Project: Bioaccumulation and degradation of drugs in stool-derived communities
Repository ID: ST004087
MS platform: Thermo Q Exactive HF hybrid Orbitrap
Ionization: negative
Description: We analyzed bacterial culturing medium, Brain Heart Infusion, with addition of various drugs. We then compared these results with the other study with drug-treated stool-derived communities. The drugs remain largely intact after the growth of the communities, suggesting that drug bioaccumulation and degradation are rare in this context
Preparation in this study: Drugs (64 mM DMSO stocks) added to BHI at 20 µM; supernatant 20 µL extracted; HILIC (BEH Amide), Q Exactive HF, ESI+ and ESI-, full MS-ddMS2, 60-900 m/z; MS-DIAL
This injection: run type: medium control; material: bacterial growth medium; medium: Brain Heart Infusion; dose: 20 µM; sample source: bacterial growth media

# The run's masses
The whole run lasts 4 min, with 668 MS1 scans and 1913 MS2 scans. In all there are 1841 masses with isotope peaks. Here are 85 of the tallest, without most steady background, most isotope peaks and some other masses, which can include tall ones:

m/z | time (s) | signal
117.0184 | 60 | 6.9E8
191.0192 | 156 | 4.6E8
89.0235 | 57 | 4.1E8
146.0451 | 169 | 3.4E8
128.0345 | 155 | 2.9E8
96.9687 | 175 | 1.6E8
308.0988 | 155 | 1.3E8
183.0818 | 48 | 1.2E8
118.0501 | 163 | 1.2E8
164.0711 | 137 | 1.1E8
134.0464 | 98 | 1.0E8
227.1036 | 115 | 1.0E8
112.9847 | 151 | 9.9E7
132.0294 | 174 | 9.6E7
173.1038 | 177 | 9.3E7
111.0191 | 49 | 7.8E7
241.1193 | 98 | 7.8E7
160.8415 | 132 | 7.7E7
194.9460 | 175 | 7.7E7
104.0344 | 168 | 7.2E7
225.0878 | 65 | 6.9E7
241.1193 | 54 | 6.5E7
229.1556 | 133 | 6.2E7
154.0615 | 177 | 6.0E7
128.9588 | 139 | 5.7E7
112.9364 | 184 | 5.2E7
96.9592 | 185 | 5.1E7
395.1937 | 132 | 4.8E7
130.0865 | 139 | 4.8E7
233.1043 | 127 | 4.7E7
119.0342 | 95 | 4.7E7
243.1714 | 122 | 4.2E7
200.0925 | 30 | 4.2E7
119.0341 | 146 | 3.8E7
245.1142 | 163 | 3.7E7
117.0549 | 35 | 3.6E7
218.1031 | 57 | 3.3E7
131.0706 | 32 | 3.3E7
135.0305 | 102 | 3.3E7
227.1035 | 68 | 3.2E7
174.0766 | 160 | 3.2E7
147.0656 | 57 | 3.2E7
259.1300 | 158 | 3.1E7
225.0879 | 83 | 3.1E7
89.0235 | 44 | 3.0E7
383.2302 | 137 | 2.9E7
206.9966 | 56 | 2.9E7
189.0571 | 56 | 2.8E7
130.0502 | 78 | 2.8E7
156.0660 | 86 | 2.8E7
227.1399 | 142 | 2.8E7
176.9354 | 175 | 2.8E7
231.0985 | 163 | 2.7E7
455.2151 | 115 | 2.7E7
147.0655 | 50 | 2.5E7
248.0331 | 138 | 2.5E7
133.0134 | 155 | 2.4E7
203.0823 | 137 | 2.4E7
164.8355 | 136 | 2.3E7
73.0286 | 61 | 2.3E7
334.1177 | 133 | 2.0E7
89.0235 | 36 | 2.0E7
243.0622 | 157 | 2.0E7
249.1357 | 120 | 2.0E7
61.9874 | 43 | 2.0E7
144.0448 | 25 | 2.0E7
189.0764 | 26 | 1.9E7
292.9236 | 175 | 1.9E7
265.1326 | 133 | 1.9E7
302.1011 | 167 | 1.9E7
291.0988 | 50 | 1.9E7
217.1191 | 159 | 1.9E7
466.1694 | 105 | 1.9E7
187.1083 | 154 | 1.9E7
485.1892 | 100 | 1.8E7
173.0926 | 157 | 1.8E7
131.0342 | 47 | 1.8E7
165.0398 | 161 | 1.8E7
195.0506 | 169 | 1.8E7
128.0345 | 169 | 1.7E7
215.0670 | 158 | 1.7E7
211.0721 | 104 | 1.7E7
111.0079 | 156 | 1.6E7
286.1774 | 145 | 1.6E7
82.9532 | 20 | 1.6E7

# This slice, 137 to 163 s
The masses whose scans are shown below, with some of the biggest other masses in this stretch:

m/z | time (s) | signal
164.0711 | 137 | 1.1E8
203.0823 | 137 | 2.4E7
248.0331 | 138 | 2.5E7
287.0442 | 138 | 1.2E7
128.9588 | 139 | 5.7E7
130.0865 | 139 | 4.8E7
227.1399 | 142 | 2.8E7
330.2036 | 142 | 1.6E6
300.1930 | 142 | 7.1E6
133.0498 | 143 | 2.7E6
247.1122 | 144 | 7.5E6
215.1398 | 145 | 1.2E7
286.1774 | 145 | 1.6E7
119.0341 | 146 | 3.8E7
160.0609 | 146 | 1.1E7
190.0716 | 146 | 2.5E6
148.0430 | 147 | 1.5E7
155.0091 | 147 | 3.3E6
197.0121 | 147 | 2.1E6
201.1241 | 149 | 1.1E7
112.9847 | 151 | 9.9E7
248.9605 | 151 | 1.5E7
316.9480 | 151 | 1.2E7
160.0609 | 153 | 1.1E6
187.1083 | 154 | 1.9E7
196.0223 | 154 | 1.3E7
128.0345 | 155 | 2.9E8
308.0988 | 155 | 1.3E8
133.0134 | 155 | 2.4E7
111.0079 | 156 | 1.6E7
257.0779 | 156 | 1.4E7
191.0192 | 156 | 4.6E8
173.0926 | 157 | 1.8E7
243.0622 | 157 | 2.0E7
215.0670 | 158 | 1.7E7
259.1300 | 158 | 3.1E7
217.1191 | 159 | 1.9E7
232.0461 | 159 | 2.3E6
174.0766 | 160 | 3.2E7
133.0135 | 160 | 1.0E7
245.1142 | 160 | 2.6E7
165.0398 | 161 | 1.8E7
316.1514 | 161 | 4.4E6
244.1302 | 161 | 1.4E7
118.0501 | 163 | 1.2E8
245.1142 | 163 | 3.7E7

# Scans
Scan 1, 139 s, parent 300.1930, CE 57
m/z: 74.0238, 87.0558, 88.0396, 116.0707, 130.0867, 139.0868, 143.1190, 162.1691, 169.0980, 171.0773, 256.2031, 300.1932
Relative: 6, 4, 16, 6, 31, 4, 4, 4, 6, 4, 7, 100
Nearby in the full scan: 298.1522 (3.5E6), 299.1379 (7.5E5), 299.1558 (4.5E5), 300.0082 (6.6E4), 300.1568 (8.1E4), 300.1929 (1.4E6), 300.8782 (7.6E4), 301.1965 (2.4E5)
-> Ion C14H26N3O4-, likely [M-H]- of C14H27N3O4; structure open.
Assigned peaks: m/z 74.0238 C2H4NO2- | m/z 87.0558 C3H7N2O- | m/z 88.0396 C3H6NO2- | m/z 116.0707 C5H10NO2- | m/z 130.0867 C6H12NO2- | m/z 139.0868 C7H11N2O- | m/z 143.1190 C7H15N2O- | m/z 169.0980 C8H13N2O2- | m/z 171.0773 C7H11N2O3- | m/z 256.2031 C13H26N3O2- (CO2 lost) | m/z 300.1932 C14H26N3O4- (precursor)
Candidates for C14H27N3O4 [M-H]-, with the chance of each: 0.10 Ala-Val-Ile, CCC(C)C(NC(=O)C(NC(=O)C(C)N)C(C)C)C(=O)O | 0.08 Ala-Val-Leu, CC(C)CC(NC(=O)C(NC(=O)C(C)N)C(C)C)C(=O)O | 0.82 something else

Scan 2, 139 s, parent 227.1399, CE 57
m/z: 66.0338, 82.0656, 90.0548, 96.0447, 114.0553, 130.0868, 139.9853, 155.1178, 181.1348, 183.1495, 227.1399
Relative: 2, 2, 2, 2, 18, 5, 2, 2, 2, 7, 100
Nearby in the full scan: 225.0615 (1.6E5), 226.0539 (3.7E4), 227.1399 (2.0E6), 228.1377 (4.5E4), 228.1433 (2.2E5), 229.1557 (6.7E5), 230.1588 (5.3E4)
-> Ion formula C11H19N2O3-; adduct and structure open.
Assigned peaks: m/z 66.0338 C4H4N- | m/z 82.0656 C5H8N- | m/z 90.0548 C3H8NO2- | m/z 96.0447 C5H6NO- | m/z 114.0553 C5H8NO2- | m/z 130.0868 C6H12NO2- (C5H7NO lost) | m/z 155.1178 C8H15N2O- (C3H4O2 lost) | m/z 181.1348 C10H17N2O- (CH2O2 lost) | m/z 183.1495 C10H19N2O- (CO2 lost) | m/z 227.1399 C11H19N2O3- (precursor)

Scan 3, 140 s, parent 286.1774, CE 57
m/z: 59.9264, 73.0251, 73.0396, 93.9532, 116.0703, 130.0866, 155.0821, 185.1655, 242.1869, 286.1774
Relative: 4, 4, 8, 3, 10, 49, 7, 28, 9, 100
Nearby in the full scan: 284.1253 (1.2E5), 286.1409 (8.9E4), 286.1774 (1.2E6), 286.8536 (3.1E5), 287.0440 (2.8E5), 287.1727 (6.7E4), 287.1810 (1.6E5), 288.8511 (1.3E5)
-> Ion formula C13H24N3O4-; adduct and structure open. Possibly formed in the source.
Assigned peaks: m/z 73.0396 C2H5N2O- | m/z 116.0703 C5H10NO2- | m/z 130.0866 C6H12NO2- | m/z 155.0821 C7H11N2O2- | m/z 185.1655 C10H21N2O- | m/z 242.1869 C12H24N3O2- (CO2 lost) | m/z 286.1774 C13H24N3O4- (precursor)

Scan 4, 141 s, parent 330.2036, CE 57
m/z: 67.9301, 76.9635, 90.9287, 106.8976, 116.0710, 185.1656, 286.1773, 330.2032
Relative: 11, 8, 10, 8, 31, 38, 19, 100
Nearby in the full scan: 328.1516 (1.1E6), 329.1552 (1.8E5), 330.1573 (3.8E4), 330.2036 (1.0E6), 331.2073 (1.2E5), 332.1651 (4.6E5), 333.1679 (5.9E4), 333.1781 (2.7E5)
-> Ion C15H28N3O5-, likely [M-H]- of C15H29N3O5; structure open.
Assigned peaks: m/z 116.0710 C5H10NO2- | m/z 185.1656 C10H21N2O- | m/z 286.1773 C13H24N3O4- (C2H4O lost) | m/z 330.2032 C15H28N3O5- (precursor)
Candidates for C15H29N3O5 [M-H]-, with the chance of each: 0.13 Thr-Ile-Val, CCC(C)C(NC(=O)C(N)C(C)O)C(=O)NC(C(=O)O)C(C)C | 0.11 Thr-Leu-Val, CC(C)CC(NC(=O)C(N)C(C)O)C(=O)NC(C(=O)O)C(C)C | 0.76 something else

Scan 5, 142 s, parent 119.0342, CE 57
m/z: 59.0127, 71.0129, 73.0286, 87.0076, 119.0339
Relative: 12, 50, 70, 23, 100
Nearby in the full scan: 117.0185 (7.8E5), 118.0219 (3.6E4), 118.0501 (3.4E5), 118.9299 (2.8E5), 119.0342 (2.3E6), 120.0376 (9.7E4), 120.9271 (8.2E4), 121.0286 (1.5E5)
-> Ion formula C4H7O4-; adduct and structure open.
Assigned peaks: m/z 59.0127 C2H3O2- (C2H4O2 lost) | m/z 71.0129 C3H3O2- (CH4O2 lost) | m/z 73.0286 C3H5O2- (CH2O2 lost) | m/z 87.0076 C3H3O3- (CH4O lost) | m/z 119.0339 C4H7O4- (precursor)

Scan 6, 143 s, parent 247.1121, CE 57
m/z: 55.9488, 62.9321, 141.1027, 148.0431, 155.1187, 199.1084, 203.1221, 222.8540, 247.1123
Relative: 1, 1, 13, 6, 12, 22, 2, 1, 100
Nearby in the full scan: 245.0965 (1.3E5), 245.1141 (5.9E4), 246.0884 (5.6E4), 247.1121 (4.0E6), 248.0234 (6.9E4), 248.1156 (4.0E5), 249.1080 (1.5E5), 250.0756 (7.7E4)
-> Ion formula C10H19N2O3S-; adduct and structure open. Class: Carboxylic acids and derivatives.
Assigned peaks: m/z 141.1027 C7H13N2O- | m/z 148.0431 C5H10NO2S- (C5H9NO lost) | m/z 155.1187 C8H15N2O- (C2H4O2S lost) | m/z 199.1084 C9H15N2O3- (CH4S lost) | m/z 203.1221 C9H19N2OS- (CO2 lost) | m/z 247.1123 C10H19N2O3S- (precursor)

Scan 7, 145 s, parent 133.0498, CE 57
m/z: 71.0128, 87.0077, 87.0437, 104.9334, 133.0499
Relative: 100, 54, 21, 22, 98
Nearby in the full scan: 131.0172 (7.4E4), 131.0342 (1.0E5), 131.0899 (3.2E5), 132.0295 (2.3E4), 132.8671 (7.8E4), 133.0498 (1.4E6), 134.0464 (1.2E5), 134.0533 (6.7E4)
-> Ion formula C5H9O4-; adduct and structure open.
Assigned peaks: m/z 71.0128 C3H3O2- (C2H6O2 lost) | m/z 87.0077 C3H3O3- (C2H6O lost) | m/z 87.0437 C4H7O2- (CH2O2 lost) | m/z 133.0499 C5H9O4- (precursor)

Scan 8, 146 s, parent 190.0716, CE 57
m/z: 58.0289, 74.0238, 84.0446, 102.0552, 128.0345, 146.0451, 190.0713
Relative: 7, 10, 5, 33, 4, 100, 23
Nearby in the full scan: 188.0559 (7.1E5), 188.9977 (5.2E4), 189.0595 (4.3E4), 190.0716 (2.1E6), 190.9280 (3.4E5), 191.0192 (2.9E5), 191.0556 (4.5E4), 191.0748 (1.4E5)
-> Ion formula C7H12NO5-; adduct and structure open. Class: Carboxylic acids and derivatives.
Assigned peaks: m/z 58.0289 C2H4NO- | m/z 74.0238 C2H4NO2- | m/z 84.0446 C4H6NO- | m/z 102.0552 C4H8NO2- (C3H4O3 lost) | m/z 128.0345 C5H6NO3- (C2H6O2 lost) | m/z 146.0451 C5H8NO4- (C2H4O lost) | m/z 190.0713 C7H12NO5- (precursor)

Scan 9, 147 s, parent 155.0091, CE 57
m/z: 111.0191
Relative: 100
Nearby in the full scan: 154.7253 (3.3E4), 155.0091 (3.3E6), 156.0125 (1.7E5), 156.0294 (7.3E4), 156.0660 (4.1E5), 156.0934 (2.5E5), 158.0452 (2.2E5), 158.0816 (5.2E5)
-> Ion C5H3N2O4-, likely [M-H]- of C5H4N2O4; structure open.
Assigned peaks: m/z 111.0191 C4H3N2O2- (CO2 lost)
Candidates for C5H4N2O4 [M-H]-, with the chance of each: 0.36 Orotic acid, O=C(O)c1cc(O)nc(O)n1 | 0.64 something else

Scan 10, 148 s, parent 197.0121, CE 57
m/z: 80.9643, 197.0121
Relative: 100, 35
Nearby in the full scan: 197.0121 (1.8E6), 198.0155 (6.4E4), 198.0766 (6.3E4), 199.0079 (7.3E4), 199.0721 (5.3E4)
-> Ion C5H9O6S-, likely [M-H]- of C5H10O6S; structure open.
Assigned peaks: m/z 80.9643 HO3S- | m/z 197.0121 C5H9O6S- (precursor)
Candidates for C5H10O6S [M-H]-, with the chance of each: 0.09 2-hydroxy-5-sulfopentanoic acid, O=C(O)C(O)CCCS(=O)(=O)O | 0.04 5-hydroxy-3-sulfopentanoic acid, O=C(O)CC(CCO)S(=O)(=O)O | 0.03 3-hydroxy-4-methoxy-4-oxobutane-1-sulfonic acid, COC(=O)C(O)CCS(=O)(=O)O | 0.03 O=C(O)CCCC(O)S(=O)(=O)O (in silico) | 0.81 something else

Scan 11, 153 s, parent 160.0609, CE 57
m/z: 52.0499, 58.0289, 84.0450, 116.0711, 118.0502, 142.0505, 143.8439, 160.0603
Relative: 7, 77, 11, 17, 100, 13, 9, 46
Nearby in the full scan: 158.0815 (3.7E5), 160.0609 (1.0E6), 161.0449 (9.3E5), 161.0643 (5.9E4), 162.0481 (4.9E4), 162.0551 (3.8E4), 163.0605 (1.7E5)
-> Ion C6H10NO4-, likely [M-H]- of C6H11NO4; structure open. Class: Carboxylic acids and derivatives.
Assigned peaks: m/z 58.0289 C2H4NO- | m/z 84.0450 C4H6NO- (C2H4O3 lost) | m/z 116.0711 C5H10NO2- (CO2 lost) | m/z 118.0502 C4H8NO3- (C2H2O lost) | m/z 142.0505 C6H8NO3- (H2O lost) | m/z 160.0603 C6H10NO4- (precursor)
Candidates for C6H11NO4 [M-H]-, with the chance of each: 0.25 2-acetamido-4-hydroxybutanoic acid, CC(=O)NC(CCO)C(=O)O | 0.75 something else

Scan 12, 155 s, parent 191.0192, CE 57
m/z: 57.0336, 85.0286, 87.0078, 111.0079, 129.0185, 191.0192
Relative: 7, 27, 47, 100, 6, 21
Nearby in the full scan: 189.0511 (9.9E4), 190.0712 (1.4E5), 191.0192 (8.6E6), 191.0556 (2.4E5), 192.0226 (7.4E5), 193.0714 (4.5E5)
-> Neutral formula C6H8O7 ([M-H]-); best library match Citric acid, SMILES O=C(O)CC(O)(CC(=O)O)C(=O)O. Class: Carboxylic acids and derivatives.
Assigned peaks: m/z 57.0336 C3H5O- | m/z 85.0286 C4H5O2- | m/z 87.0078 C3H3O3- | m/z 111.0079 C5H3O3- (CH4O4 lost) | m/z 129.0185 C5H5O4- (CH2O3 lost) | m/z 191.0192 C6H7O7- (precursor)

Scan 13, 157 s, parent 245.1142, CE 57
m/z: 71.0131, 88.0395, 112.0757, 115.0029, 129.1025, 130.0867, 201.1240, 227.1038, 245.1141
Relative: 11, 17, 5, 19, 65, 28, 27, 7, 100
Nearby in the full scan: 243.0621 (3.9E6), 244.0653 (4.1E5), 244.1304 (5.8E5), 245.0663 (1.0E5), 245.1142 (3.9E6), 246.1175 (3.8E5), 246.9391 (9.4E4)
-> Ion formula C10H17N2O5-; adduct and structure open. Class: Carboxylic acids and derivatives.
Assigned peaks: m/z 71.0131 C3H3O2- | m/z 88.0395 C3H6NO2- | m/z 112.0757 C6H10NO- | m/z 115.0029 C4H3O4- | m/z 129.1025 C6H13N2O- | m/z 130.0867 C6H12NO2- | m/z 201.1240 C9H17N2O3- (CO2 lost) | m/z 227.1038 C10H15N2O4- (H2O lost) | m/z 245.1141 C10H17N2O5- (precursor)

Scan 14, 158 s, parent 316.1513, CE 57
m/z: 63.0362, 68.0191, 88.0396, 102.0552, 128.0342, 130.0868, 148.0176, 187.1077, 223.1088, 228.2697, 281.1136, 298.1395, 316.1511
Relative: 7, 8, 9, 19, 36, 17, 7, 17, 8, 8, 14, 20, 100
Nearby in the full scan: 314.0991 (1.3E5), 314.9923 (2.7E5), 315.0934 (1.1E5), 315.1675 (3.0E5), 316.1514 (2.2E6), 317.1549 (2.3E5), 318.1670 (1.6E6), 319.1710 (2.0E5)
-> Ion C13H22N3O6-, likely [M-H]- of C13H23N3O6; structure open.
Assigned peaks: m/z 88.0396 C3H6NO2- | m/z 102.0552 C4H8NO2- | m/z 128.0342 C5H6NO3- | m/z 130.0868 C6H12NO2- | m/z 187.1077 C8H15N2O3- | m/z 223.1088 C11H15N2O3- (C2H7NO3 lost) | m/z 281.1136 C13H17N2O5- (H2O + NH3 lost) | m/z 298.1395 C13H20N3O5- (H2O lost) | m/z 316.1511 C13H22N3O6- (precursor)
Candidates for C13H23N3O6 [M-H]-, with the chance of each: 0.04 Leu-Gly-Glu, CC(C)CC(N)C(=O)NCC(=O)NC(CCC(=O)O)C(=O)O | 0.04 Gly-Ile-Glu, CCC(C)C(NC(=O)CN)C(=O)NC(CCC(=O)O)C(=O)O | 0.03 Gly-Leu-Glu, CC(C)CC(NC(=O)CN)C(=O)NC(CCC(=O)O)C(=O)O | 0.89 something else

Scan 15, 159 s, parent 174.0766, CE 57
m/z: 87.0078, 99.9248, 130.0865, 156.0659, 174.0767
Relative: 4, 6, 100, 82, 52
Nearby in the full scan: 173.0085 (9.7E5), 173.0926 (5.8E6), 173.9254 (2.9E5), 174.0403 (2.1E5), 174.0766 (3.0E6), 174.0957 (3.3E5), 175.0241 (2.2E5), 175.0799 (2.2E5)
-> Ion formula C7H12NO4-; adduct and structure open. Class: Carboxylic acids and derivatives.
Assigned peaks: m/z 87.0078 C3H3O3- (C4H9NO lost) | m/z 130.0865 C6H12NO2- (CO2 lost) | m/z 156.0659 C7H10NO3- (H2O lost) | m/z 174.0767 C7H12NO4- (precursor)

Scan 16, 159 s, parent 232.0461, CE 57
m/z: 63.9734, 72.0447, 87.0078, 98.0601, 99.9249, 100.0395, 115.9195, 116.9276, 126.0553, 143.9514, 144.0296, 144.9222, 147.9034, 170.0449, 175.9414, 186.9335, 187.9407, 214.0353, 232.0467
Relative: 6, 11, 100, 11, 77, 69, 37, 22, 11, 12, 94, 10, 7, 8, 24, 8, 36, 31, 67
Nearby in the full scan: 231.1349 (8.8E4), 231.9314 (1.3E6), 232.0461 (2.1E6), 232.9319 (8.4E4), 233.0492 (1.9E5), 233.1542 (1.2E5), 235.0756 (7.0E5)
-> Ion C8H10NO7-, likely [M-H]- of C8H11NO7; structure open.
Assigned peaks: m/z 72.0447 C3H6NO- | m/z 87.0078 C3H3O3- | m/z 98.0601 C5H8NO- | m/z 100.0395 C4H6NO2- | m/z 126.0553 C6H8NO2- | m/z 144.0296 C5H6NO4- (C3H4O3 lost) | m/z 170.0449 C7H8NO4- (CH2O3 lost) | m/z 214.0353 C8H8NO6- (H2O lost) | m/z 232.0467 C8H10NO7- (precursor)

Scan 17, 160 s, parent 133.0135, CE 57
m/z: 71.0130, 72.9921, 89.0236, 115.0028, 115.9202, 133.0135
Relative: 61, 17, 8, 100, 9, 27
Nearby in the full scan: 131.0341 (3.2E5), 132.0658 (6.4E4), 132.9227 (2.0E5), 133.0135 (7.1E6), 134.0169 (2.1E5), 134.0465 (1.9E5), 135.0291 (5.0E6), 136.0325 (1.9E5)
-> Ion formula C4H5O5-; adduct and structure open. Class: Hydroxy acids and derivatives.
Assigned peaks: m/z 71.0130 C3H3O2- (CH2O3 lost) | m/z 72.9921 C2HO3- (C2H4O2 lost) | m/z 89.0236 C3H5O3- (CO2 lost) | m/z 115.0028 C4H3O4- (H2O lost) | m/z 133.0135 C4H5O5- (precursor)

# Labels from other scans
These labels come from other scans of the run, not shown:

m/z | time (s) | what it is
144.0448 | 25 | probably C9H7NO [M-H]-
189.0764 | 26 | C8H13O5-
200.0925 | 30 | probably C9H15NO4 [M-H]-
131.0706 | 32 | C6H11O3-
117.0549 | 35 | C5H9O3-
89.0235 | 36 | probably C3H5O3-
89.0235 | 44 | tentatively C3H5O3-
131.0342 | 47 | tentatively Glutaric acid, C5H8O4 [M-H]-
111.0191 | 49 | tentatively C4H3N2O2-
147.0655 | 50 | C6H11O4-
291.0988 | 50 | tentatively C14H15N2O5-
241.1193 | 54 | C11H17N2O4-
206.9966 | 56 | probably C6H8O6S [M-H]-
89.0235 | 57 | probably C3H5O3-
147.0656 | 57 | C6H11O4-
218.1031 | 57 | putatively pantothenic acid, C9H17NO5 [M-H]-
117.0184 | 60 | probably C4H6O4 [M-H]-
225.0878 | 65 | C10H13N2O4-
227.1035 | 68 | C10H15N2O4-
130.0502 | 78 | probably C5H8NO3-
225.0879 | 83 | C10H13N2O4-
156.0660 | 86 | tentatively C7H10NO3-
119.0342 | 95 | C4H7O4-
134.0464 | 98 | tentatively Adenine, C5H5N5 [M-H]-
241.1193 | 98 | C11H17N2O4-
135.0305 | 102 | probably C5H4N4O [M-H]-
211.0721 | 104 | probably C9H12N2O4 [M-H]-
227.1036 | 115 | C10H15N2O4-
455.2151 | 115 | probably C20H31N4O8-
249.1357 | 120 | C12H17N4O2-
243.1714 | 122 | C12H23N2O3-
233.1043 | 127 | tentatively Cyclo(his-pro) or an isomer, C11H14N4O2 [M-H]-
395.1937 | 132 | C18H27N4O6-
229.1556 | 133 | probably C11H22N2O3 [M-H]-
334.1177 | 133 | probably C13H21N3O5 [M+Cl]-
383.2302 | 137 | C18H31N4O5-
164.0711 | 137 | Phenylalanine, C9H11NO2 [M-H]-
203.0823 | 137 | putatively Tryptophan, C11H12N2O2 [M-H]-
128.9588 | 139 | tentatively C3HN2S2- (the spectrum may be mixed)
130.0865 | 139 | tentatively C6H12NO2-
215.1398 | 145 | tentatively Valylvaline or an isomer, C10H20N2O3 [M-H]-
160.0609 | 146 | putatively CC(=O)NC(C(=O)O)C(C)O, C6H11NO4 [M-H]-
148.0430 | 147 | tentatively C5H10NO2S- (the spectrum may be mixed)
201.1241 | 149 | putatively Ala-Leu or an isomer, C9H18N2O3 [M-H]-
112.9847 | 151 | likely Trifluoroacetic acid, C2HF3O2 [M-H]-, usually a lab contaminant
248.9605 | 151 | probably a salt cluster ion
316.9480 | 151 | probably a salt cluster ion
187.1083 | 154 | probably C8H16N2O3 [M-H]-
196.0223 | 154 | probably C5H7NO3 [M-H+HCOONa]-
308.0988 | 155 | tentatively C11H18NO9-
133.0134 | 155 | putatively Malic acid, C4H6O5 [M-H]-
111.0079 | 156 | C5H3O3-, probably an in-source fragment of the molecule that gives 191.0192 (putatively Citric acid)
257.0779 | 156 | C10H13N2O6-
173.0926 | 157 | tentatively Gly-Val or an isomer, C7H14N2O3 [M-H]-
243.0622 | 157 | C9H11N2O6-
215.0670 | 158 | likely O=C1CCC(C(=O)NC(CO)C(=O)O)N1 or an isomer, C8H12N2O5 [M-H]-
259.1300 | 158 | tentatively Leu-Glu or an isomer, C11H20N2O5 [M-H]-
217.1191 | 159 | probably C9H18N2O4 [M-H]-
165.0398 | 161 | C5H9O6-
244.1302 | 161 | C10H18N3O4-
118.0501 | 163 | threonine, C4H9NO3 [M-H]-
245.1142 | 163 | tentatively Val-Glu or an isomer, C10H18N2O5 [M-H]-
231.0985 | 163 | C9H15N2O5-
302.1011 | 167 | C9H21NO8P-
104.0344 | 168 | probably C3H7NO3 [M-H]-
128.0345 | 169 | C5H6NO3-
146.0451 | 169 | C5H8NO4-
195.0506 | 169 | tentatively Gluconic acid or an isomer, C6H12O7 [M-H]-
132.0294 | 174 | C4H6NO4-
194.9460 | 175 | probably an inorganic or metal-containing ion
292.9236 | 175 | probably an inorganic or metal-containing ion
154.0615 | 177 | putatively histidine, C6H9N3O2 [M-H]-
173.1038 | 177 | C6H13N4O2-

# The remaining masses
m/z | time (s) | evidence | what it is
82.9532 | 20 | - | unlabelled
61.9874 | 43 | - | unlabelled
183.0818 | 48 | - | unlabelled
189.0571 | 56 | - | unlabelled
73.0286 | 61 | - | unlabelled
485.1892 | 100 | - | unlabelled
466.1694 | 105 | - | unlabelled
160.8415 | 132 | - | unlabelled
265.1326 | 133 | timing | probably [M+Cl]- of the molecule that gives 229.1556 (C11H22N2O3)
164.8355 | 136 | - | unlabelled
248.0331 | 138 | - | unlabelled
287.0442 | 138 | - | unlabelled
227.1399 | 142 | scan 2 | C11H19N2O3-
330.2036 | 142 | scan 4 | probably C15H29N3O5 [M-H]-
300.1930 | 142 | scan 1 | probably C14H27N3O4 [M-H]-
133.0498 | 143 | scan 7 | C5H9O4-
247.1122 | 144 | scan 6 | C10H19N2O3S-
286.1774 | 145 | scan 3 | C13H24N3O4-
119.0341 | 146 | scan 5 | C4H7O4-
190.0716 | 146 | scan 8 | C7H12NO5-
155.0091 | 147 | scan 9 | probably C5H4N2O4 [M-H]-
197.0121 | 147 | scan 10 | probably C5H10O6S [M-H]-
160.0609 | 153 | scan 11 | probably C6H11NO4 [M-H]-
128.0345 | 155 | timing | probably [M-H]- of the molecule that gives 196.0223 (C5H7NO3)
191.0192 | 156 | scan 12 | putatively Citric acid, C6H8O7 [M-H]-
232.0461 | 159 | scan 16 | probably C8H11NO7 [M-H]-
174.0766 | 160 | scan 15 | C7H12NO4-
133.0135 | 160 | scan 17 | C4H5O5-
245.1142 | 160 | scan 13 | C10H17N2O5-
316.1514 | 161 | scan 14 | probably C13H23N3O6 [M-H]-
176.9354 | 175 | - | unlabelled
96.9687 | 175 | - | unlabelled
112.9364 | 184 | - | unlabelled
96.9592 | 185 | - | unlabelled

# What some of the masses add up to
- At 133 s, 2 masses probably come from one molecule, C11H22N2O3: 229.1556 [M-H]- and 265.1326 [M+Cl]-.
- At 154 s, 2 masses probably come from one molecule, C5H7NO3: 196.0223 [M-H+HCOONa]- and 128.0345 [M-H]-.
- At 156 s, 2 masses probably come from one molecule, putatively Citric acid (C6H8O7): 191.0192 [M-H]- and 111.0079 fragment.